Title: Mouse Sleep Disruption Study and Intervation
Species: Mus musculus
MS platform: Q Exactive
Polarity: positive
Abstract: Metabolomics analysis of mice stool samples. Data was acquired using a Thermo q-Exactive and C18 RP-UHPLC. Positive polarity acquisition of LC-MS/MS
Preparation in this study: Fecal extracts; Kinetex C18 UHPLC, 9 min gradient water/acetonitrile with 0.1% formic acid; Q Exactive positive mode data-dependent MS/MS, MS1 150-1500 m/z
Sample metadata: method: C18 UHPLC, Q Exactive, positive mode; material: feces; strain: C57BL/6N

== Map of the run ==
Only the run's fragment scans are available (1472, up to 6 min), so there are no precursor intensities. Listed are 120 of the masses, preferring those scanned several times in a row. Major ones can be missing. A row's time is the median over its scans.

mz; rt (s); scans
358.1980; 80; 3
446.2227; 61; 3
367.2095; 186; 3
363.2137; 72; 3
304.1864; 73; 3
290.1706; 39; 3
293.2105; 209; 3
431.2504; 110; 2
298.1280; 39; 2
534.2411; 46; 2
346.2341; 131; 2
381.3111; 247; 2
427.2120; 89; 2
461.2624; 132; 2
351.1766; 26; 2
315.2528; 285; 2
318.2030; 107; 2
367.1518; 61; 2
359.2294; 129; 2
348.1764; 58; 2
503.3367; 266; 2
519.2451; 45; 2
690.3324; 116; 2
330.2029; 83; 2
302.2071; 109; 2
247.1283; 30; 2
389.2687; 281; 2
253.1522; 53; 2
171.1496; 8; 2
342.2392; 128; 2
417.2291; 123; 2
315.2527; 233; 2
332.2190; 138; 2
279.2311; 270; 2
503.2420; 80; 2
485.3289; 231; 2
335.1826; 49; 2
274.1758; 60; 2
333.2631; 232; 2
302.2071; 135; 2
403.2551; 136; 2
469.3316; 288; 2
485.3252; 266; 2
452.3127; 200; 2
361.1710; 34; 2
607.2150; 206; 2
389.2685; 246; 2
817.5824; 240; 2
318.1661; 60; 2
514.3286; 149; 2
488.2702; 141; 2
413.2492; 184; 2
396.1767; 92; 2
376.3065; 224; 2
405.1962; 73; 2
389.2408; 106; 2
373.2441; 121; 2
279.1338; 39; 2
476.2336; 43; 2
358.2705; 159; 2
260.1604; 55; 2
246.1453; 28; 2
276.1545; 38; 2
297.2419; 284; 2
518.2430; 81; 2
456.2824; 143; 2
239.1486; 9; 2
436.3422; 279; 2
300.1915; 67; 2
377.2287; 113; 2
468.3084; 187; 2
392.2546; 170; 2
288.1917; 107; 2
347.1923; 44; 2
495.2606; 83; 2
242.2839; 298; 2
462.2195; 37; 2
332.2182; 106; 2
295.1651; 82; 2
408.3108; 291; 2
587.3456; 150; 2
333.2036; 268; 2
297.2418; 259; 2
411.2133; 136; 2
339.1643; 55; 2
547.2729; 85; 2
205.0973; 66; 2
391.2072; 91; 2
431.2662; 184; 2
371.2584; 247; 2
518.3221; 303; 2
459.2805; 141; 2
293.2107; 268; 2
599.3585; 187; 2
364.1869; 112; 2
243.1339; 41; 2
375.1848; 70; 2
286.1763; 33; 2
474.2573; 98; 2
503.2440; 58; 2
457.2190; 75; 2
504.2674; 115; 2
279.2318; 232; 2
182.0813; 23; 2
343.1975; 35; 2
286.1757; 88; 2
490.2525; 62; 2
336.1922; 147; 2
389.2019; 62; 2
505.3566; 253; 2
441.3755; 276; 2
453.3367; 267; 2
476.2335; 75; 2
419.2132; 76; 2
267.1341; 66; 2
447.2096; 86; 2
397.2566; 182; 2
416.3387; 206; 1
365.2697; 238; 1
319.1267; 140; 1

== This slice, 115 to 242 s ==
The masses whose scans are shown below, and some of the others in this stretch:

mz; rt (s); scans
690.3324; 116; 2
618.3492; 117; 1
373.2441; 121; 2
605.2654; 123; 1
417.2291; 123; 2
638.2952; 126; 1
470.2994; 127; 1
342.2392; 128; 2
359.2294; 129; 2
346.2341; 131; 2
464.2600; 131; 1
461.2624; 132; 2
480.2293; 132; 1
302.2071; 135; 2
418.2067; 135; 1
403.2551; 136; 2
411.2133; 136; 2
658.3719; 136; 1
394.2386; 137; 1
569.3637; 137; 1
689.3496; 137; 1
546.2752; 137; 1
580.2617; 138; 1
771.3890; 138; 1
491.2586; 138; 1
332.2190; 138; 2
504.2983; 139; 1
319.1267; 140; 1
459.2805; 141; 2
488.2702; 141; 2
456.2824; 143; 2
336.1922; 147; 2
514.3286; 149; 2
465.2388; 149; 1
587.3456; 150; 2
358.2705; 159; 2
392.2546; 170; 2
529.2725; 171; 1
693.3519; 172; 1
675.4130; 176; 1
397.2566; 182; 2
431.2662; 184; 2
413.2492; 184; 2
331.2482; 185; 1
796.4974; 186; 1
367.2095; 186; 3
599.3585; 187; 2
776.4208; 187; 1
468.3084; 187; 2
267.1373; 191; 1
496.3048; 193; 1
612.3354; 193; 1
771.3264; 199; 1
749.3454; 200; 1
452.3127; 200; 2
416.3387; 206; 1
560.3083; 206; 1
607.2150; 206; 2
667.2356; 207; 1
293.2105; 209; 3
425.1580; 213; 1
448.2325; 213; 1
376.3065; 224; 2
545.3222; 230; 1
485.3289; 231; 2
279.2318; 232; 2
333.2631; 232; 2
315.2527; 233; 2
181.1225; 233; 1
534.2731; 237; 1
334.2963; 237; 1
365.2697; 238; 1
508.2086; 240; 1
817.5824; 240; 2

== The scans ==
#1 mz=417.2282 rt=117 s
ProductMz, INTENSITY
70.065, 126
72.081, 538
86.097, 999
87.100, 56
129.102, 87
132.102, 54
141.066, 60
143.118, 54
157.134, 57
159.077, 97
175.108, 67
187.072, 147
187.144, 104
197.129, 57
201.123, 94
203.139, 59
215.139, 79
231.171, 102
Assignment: Fragments with one fitting formula: 141.066 C6H9N2O2+, 86.097 C5H12N+, 72.081 C4H10N+, 70.065 C4H8N+.

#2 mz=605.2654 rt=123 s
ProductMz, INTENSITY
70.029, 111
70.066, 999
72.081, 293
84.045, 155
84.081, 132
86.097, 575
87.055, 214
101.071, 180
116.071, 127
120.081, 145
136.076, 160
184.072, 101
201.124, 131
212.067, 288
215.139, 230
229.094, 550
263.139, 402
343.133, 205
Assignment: C26H37N8O9+; most likely C26H36N8O9 as [M+H]+. No structure assigned. Class: Polypeptides.
Ranked candidates for C26H36N8O9 [M+H]+: NC(=O)CC(N)C(=O)NC(CC(N)=O)C(=O)NC(CC(N)=O)C(=O)N1CCCC1C(=O)NC(Cc1ccccc1)C(=O)O (in silico): 0.22 | something else: 0.78
Peaks: 263.139: C14H19N2O3+ | 215.139: C10H19N2O3+ | 201.124: C9H17N2O3+ | 184.072: C7H10N3O3+ | 136.076: C8H10NO+ | 116.071: C5H10NO2+ | 101.071: C4H9N2O+ | 87.055: C3H7N2O+ | 86.097: C5H12N+ | 84.081: C5H10N+ | 84.045: C4H6NO+ | 72.081: C4H10N+ | 70.066: C4H8N+ | 70.029: C3H4NO+

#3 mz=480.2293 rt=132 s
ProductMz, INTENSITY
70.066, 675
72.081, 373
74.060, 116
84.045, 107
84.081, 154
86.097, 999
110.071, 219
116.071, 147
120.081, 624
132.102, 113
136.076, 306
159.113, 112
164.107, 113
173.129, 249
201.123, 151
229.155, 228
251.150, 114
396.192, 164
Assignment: Fragments with one fitting formula: 116.071 C5H10NO2+, 86.097 C5H12N+, 84.081 C5H10N+, 84.045 C4H6NO+, 74.060 C3H8NO+, 72.081 C4H10N+, 70.066 C4H8N+.

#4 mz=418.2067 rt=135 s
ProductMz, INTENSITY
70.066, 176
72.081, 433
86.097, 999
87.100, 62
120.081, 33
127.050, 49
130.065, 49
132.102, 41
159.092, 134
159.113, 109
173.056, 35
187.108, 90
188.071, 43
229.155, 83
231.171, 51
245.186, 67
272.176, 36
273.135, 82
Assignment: [M+H]+ of C20H27N5O5; probably CC(C)C(NC(=O)C(Cc1c[nH]c2ccccc12)NC(=O)C(N)CC(N)=O)C(=O)O or a near isomer.
Peaks: 273.135: C14H17N4O2+ | 231.171: C11H23N2O3+ | 229.155: C11H21N2O3+ | 188.071: C11H10NO2+ | 187.108: C8H15N2O3+ | 159.113: C7H15N2O2+ | 159.092: C10H11N2+ | 132.102: C6H14NO2+ | 130.065: C9H8N+ | 127.050: C5H7N2O2+ | 86.097: C5H12N+ | 72.081: C4H10N+ | 70.066: C4H8N+

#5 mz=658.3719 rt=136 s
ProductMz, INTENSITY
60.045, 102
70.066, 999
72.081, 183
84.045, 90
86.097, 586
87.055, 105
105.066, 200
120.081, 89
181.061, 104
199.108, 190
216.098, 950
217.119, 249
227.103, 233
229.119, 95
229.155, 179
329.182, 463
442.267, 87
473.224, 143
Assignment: Fragments with one fitting formula: 105.066 C3H9N2O2+, 87.055 C3H7N2O+, 86.097 C5H12N+, 84.045 C4H6NO+, 72.081 C4H10N+, 70.066 C4H8N+, 60.045 C2H6NO+.

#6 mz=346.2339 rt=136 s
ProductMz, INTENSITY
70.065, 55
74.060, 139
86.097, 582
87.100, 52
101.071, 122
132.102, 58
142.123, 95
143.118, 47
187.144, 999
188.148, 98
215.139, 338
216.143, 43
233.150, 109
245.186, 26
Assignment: C16H32N3O5+; most likely C16H31N3O5 as [M+H]+. No structure assigned. Class: Polypeptides.
Ranked candidates for C16H31N3O5 [M+H]+: Thr-Ile-Ile, CCC(C)C(NC(=O)C(NC(=O)C(N)C(C)O)C(C)CC)C(=O)O: 0.13 | Thr-Ile-Leu, CCC(C)C(NC(=O)C(N)C(C)O)C(=O)NC(CC(C)C)C(=O)O: 0.07 | Thr-Leu-Ile, CCC(C)C(NC(=O)C(CC(C)C)NC(=O)C(N)C(C)O)C(=O)O: 0.05 | something else: 0.75
Peaks: 233.150: C10H21N2O4+ | 215.139: C10H19N2O3+ | 187.144: C9H19N2O2+ | 143.118: C7H15N2O+ | 142.123: C8H16NO+ | 132.102: C6H14NO2+ | 101.071: C4H9N2O+ | 86.097: C5H12N+ | 74.060: C3H8NO+ | 70.065: C4H8N+

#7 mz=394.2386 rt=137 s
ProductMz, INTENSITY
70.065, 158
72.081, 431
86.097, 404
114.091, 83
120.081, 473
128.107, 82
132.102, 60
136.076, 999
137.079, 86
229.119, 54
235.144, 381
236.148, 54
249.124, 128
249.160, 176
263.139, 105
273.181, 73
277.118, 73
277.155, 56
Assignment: Fragments with one fitting formula: 86.097 C5H12N+, 72.081 C4H10N+, 70.065 C4H8N+.

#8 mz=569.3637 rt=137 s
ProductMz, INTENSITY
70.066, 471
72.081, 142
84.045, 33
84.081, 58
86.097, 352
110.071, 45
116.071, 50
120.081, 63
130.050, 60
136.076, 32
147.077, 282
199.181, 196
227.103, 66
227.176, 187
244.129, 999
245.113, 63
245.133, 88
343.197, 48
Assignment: C27H49N6O7+; most likely C27H48N6O7 as [M+H]+. No structure assigned. A better scan would help confirm this.
Peaks: 343.197: C15H27N4O5+ | 245.113: C10H17N2O5+ | 244.129: C10H18N3O4+ | 227.176: C12H23N2O2+ | 199.181: C11H23N2O+ | 147.077: C5H11N2O3+ | 130.050: C5H8NO3+ | 116.071: C5H10NO2+ | 110.071: C5H8N3+ | 86.097: C5H12N+ | 84.081: C5H10N+ | 72.081: C4H10N+ | 70.066: C4H8N+

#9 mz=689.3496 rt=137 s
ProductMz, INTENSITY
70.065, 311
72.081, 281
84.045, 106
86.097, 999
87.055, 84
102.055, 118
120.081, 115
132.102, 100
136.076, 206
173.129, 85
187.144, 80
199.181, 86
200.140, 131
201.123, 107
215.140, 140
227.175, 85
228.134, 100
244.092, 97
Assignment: Ion formula probably C31H50N6NaO10+. Another ion of the same compound would help confirm this.
Peaks: 244.092: C9H14N3O5+ | 228.134: C10H18N3O3+ | 227.175: C12H23N2O2+ | 201.123: C9H17N2O3+ | 200.140: C9H18N3O2+ | 199.181: C11H23N2O+ | 187.144: C9H19N2O2+ | 173.129: C8H17N2O2+ | 136.076: C8H10NO+ | 132.102: C6H14NO2+ | 102.055: C4H8NO2+ | 87.055: C3H7N2O+ | 86.097: C5H12N+ | 84.045: C4H6NO+ | 72.081: C4H10N+ | 70.065: C4H8N+

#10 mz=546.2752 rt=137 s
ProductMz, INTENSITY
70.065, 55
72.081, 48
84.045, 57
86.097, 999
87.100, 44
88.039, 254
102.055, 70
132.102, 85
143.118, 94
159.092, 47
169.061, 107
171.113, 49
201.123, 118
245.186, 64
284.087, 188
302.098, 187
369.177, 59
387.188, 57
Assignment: C23H40N5O10+; most likely C23H39N5O10 as [M+H]+. No structure assigned.
Peaks: 387.188: C16H27N4O7+ | 302.098: C11H16N3O7+ | 284.087: C11H14N3O6+ | 245.186: C12H25N2O3+ | 201.123: C9H17N2O3+ | 171.113: C8H15N2O2+ | 169.061: C7H9N2O3+ | 159.092: C10H11N2+ | 143.118: C7H15N2O+ | 132.102: C6H14NO2+ | 102.055: C4H8NO2+ | 88.039: C3H6NO2+ | 86.097: C5H12N+ | 84.045: C4H6NO+ | 72.081: C4H10N+ | 70.065: C4H8N+

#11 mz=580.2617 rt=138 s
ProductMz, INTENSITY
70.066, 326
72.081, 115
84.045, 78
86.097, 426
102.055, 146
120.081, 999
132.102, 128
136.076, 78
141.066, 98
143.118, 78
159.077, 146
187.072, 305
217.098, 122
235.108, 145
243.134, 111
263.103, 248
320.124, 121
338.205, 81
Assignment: C26H38N5O10+; most likely C26H37N5O10 as [M+H]+. No structure assigned. Class: Polypeptides.
Peaks: 320.124: C15H18N3O5+ | 263.103: C13H15N2O4+ | 243.134: C11H19N2O4+ | 235.108: C12H15N2O3+ | 217.098: C12H13N2O2+ | 187.072: C7H11N2O4+ | 159.077: C6H11N2O3+ | 143.118: C7H15N2O+ | 141.066: C6H9N2O2+ | 136.076: C8H10NO+ | 132.102: C6H14NO2+ | 102.055: C4H8NO2+ | 86.097: C5H12N+ | 84.045: C4H6NO+ | 72.081: C4H10N+ | 70.066: C4H8N+

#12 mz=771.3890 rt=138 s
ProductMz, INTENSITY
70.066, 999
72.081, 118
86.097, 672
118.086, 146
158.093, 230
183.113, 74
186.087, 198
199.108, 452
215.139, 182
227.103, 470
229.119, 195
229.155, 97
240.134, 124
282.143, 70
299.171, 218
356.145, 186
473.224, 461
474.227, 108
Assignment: C33H55N8O13+; most likely C33H54N8O13 as [M+H]+. No structure assigned.
Peaks: 240.134: C11H18N3O3+ | 229.155: C11H21N2O3+ | 215.139: C10H19N2O3+ | 199.108: C9H15N2O3+ | 186.087: C7H12N3O3+ | 183.113: C9H15N2O2+ | 158.093: C6H12N3O2+ | 118.086: C5H12NO2+ | 86.097: C5H12N+ | 72.081: C4H10N+ | 70.066: C4H8N+

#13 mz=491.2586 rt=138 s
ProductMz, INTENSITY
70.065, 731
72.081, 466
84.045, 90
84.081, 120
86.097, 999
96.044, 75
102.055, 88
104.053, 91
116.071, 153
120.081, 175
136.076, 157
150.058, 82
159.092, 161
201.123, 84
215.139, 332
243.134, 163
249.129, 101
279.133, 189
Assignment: Ion formula probably C23H35N6O6+. Another ion of the same compound would help confirm this.
Peaks: 279.133: C14H19N2O4+ | 249.129: C18H17O+ | 243.134: C11H19N2O4+ | 215.139: C10H19N2O3+ | 201.123: C9H17N2O3+ | 159.092: C10H11N2+ | 136.076: C8H10NO+ | 116.071: C5H10NO2+ | 102.055: C4H8NO2+ | 96.044: C5H6NO+ | 86.097: C5H12N+ | 84.081: C5H10N+ | 84.045: C4H6NO+ | 72.081: C4H10N+ | 70.065: C4H8N+

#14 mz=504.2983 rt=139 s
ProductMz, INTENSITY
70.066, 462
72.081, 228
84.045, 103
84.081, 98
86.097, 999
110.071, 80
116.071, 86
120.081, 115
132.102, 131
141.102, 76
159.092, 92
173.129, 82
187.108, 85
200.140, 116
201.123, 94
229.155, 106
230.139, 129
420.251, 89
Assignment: Fragments with one fitting formula: 159.092 C10H11N2+, 116.071 C5H10NO2+, 86.097 C5H12N+, 84.081 C5H10N+, 84.045 C4H6NO+, 72.081 C4H10N+, 70.066 C4H8N+.

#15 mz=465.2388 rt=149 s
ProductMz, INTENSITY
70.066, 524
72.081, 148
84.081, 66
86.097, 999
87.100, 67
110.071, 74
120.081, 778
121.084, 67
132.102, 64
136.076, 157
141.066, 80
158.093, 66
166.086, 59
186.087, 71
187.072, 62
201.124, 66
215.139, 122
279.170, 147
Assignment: Fragments with one fitting formula: 141.066 C6H9N2O2+, 86.097 C5H12N+, 84.081 C5H10N+, 72.081 C4H10N+, 70.066 C4H8N+.

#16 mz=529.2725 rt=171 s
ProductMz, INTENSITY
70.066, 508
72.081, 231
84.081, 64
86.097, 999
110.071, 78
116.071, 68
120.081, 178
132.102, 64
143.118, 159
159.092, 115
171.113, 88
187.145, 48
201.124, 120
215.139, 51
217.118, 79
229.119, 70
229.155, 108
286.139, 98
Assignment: Fragments with one fitting formula: 159.092 C10H11N2+, 116.071 C5H10NO2+, 86.097 C5H12N+, 84.081 C5H10N+, 72.081 C4H10N+, 70.066 C4H8N+. Candidate ion formulas, none certain: C29H41N2O5S+, score 0.21.

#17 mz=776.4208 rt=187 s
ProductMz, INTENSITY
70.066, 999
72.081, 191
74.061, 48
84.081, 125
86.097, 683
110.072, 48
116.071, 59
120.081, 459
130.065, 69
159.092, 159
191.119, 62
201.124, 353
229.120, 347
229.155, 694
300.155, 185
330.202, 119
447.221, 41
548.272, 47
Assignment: Fragments with one fitting formula: 159.092 C10H11N2+, 130.065 C9H8N+, 116.071 C5H10NO2+, 86.097 C5H12N+, 84.081 C5H10N+, 72.081 C4H10N+, 70.066 C4H8N+.

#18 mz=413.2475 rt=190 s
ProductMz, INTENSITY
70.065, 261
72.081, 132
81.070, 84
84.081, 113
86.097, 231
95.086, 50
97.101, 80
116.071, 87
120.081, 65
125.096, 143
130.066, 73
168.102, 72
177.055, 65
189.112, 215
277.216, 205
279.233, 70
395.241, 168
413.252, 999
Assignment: Fragments with one fitting formula: 130.066 C9H8N+, 125.096 C8H13O+, 116.071 C5H10NO2+, 97.101 C7H13+, 95.086 C7H11+, 86.097 C5H12N+, 84.081 C5H10N+, 81.070 C6H9+, 72.081 C4H10N+, 70.065 C4H8N+. Candidate ion formulas, none certain: C21H37N2O4S+, score 0.18.

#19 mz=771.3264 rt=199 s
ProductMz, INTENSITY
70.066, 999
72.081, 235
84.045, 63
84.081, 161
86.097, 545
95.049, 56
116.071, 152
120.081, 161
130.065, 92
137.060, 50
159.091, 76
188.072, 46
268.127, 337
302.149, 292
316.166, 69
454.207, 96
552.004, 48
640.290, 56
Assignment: Tentatively CSCCC(NC(=O)C(Cc1c[nH]c2ccccc12)NC(=O)C(Cc1c[nH]c2ccccc12)NC(=O)C(C)NC(=O)C(NC(=O)CN)C(C)C)C(=O)O or a related isomer (C37H48N8O7S, [M+Na]+). Class: Polypeptides. Another ion of the same compound would help confirm this.
Peaks: 159.091: C10H11N2+ | 130.065: C9H8N+ | 116.071: C5H10NO2+ | 95.049: C6H7O+ | 86.097: C5H12N+ | 84.081: C5H10N+ | 84.045: C4H6NO+ | 72.081: C4H10N+ | 70.066: C4H8N+

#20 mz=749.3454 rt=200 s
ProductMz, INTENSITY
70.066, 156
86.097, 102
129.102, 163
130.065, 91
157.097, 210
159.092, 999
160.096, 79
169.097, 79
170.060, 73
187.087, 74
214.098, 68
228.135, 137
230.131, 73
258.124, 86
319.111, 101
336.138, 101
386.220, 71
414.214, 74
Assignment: Appears at about the same time as scan 19, and the two masses fit one molecule, C37H48N8O7S, as [M+Na]+ there and [M+H]+ here. Tentatively CSCCC(NC(=O)C(Cc1c[nH]c2ccccc12)NC(=O)C(Cc1c[nH]c2ccccc12)NC(=O)C(C)NC(=O)C(NC(=O)CN)C(C)C)C(=O)O or a related isomer (C37H48N8O7S, [M+H]+). Class: Polypeptides.
Ranked candidates for C37H48N8O7S [M+H]+: CSCCC(NC(=O)C(Cc1c[nH]c2ccccc12)NC(=O)C(Cc1c[nH]c2ccccc12)NC(=O)C(C)NC(=O)C(NC(=O)CN)C(C)C)C(=O)O: 0.25 | something else: 0.75
Peaks: 228.135: C10H18N3O3+ | 187.087: C11H11N2O+ | 159.092: C10H11N2+ | 157.097: C7H13N2O2+ | 130.065: C9H8N+ | 129.102: C6H13N2O+ | 86.097: C5H12N+ | 70.066: C4H8N+

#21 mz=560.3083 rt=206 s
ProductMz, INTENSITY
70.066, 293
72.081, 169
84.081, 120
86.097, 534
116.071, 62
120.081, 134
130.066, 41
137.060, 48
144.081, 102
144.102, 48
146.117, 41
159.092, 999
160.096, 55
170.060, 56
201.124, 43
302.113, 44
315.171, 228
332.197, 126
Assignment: Ion formula probably C28H42N5O7+.
Peaks: 332.197: C18H26N3O3+ | 315.171: C18H23N2O3+ | 302.113: C15H16N3O4+ | 201.124: C9H17N2O3+ | 170.060: C11H8NO+ | 159.092: C10H11N2+ | 146.117: C7H16NO2+ | 144.102: C7H14NO2+ | 144.081: C10H10N+ | 137.060: C8H9O2+ | 130.066: C9H8N+ | 116.071: C5H10NO2+ | 86.097: C5H12N+ | 84.081: C5H10N+ | 72.081: C4H10N+ | 70.066: C4H8N+

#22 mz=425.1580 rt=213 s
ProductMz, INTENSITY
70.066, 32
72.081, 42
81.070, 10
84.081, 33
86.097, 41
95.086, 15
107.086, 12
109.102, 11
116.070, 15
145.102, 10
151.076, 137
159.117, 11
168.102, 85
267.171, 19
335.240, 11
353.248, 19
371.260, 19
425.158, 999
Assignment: Fragments with one fitting formula: 159.117 C12H15+, 145.102 C11H13+, 116.070 C5H10NO2+, 109.102 C8H13+, 107.086 C8H11+, 95.086 C7H11+, 86.097 C5H12N+, 84.081 C5H10N+, 81.070 C6H9+, 72.081 C4H10N+, 70.066 C4H8N+.

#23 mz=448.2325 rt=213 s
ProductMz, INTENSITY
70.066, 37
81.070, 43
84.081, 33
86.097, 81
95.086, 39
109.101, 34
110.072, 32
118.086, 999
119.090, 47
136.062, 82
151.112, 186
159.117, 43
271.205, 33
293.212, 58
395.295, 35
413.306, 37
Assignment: Fragments with one fitting formula: 151.112 C10H15O+, 118.086 C5H12NO2+, 86.097 C5H12N+.

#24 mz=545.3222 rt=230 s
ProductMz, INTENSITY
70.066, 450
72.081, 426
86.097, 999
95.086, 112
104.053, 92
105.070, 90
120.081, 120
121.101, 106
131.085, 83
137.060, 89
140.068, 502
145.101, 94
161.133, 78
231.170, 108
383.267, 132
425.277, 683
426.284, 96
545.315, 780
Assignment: Fragments with one fitting formula: 161.133 C12H17+, 145.101 C11H13+, 131.085 C10H11+, 121.101 C9H13+, 105.070 C8H9+, 95.086 C7H11+, 86.097 C5H12N+, 72.081 C4H10N+, 70.066 C4H8N+.

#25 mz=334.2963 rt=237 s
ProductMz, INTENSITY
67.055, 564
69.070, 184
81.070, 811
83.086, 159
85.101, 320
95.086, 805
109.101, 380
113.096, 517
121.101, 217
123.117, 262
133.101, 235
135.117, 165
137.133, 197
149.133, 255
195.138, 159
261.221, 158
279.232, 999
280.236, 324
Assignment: Fragments with one fitting formula: 133.101 C10H13+, 123.117 C9H15+, 121.101 C9H13+, 109.101 C8H13+, 95.086 C7H11+, 85.101 C6H13+, 83.086 C6H11+, 81.070 C6H9+, 69.070 C5H9+, 67.055 C5H7+. Candidate ion formulas, none certain: C18H40NO4+, score 0.24. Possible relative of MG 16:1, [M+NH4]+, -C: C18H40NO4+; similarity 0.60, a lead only.

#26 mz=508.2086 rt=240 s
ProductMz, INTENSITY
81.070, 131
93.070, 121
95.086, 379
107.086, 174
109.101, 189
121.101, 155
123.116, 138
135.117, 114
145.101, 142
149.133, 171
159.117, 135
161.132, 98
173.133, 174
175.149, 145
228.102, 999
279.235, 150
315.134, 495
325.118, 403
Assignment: Fragments with one fitting formula: 173.133 C13H17+, 161.132 C12H17+, 159.117 C12H15+, 149.133 C11H17+, 145.101 C11H13+, 135.117 C10H15+, 123.116 C9H15+, 121.101 C9H13+, 109.101 C8H13+, 107.086 C8H11+, 95.086 C7H11+, 93.070 C7H9+, 81.070 C6H9+.

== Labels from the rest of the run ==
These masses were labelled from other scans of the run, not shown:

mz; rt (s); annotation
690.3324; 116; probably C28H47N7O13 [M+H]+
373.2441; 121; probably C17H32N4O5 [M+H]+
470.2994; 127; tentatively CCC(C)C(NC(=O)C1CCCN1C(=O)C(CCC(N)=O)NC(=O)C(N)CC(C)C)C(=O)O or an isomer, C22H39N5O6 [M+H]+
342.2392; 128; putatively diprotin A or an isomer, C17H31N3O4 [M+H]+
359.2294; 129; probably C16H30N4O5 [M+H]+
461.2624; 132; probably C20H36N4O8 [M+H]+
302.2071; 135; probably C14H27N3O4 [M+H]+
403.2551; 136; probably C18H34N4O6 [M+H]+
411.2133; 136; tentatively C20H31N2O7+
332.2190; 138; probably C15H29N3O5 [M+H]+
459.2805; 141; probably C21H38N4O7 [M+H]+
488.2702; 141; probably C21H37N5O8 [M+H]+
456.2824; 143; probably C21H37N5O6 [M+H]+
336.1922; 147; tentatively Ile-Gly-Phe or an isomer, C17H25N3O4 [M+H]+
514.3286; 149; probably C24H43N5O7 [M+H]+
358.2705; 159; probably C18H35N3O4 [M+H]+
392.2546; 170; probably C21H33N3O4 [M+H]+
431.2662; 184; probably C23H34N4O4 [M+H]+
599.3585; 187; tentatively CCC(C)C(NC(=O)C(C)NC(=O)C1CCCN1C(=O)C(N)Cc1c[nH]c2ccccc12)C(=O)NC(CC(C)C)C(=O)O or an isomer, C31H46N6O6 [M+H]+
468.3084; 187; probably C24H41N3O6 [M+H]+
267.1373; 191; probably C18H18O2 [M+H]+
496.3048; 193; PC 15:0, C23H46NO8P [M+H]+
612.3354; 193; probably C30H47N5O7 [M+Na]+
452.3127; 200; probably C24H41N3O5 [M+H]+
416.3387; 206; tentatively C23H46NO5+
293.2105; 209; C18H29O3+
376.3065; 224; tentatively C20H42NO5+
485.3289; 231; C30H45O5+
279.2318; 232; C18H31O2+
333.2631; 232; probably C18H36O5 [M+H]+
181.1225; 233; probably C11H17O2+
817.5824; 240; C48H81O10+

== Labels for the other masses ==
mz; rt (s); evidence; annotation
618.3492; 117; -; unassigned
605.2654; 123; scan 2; probably C26H36N8O9 [M+H]+
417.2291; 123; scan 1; unassigned
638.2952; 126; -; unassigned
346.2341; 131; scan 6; probably C16H31N3O5 [M+H]+
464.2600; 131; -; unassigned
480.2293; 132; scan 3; unassigned
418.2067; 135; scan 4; likely CC(C)C(NC(=O)C(Cc1c[nH]c2ccccc12)NC(=O)C(N)CC(N)=O)C(=O)O or an isomer, C20H27N5O5 [M+H]+
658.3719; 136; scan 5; unassigned
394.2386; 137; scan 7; unassigned
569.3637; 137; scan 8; probably C27H48N6O7 [M+H]+
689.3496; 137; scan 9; tentatively C31H50N6NaO10+
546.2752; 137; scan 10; probably C23H39N5O10 [M+H]+
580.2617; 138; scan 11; probably C26H37N5O10 [M+H]+
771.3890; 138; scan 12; probably C33H54N8O13 [M+H]+
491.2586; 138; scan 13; tentatively C23H35N6O6+
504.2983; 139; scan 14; unassigned
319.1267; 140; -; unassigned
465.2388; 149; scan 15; unassigned
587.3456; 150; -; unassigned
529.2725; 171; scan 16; unassigned
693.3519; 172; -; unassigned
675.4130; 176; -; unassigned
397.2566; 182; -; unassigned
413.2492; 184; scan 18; unassigned
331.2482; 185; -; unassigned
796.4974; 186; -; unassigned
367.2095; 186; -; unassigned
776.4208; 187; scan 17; unassigned
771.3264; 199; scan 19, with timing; probably [M+Na]+ of the molecule that gives 749.3454 (C37H48N8O7S)
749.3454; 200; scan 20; tentatively CSCCC(NC(=O)C(Cc1c[nH]c2ccccc12)NC(=O)C(Cc1c[nH]c2ccccc12)NC(=O)C(C)NC(=O)C(NC(=O)CN)C(C)C)C(=O)O or an isomer, C37H48N8O7S [M+H]+
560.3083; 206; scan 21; tentatively C28H42N5O7+
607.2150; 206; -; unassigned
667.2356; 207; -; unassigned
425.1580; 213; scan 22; unassigned
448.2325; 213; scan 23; unassigned
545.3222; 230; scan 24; unassigned
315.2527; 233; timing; probably [M+H-H2O]+ of the molecule that gives 333.2631 (C18H36O5)
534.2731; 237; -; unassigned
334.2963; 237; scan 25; unassigned
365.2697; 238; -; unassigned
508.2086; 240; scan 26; unassigned

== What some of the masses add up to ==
- At 200 s, 2 masses probably come from one molecule, tentatively CSCCC(NC(=O)C(Cc1c[nH]c2ccccc12)NC(=O)C(Cc1c[nH]c2ccccc12)NC(=O)C(C)NC(=O)C(NC(=O)CN)C(C)C)C(=O)O or an isomer (C37H48N8O7S): 749.3454 [M+H]+ and 771.3264 [M+Na]+.
- At 232 s, 2 masses probably come from one molecule, C18H36O5: 333.2631 [M+H]+ and 315.2527 [M+H-H2O]+.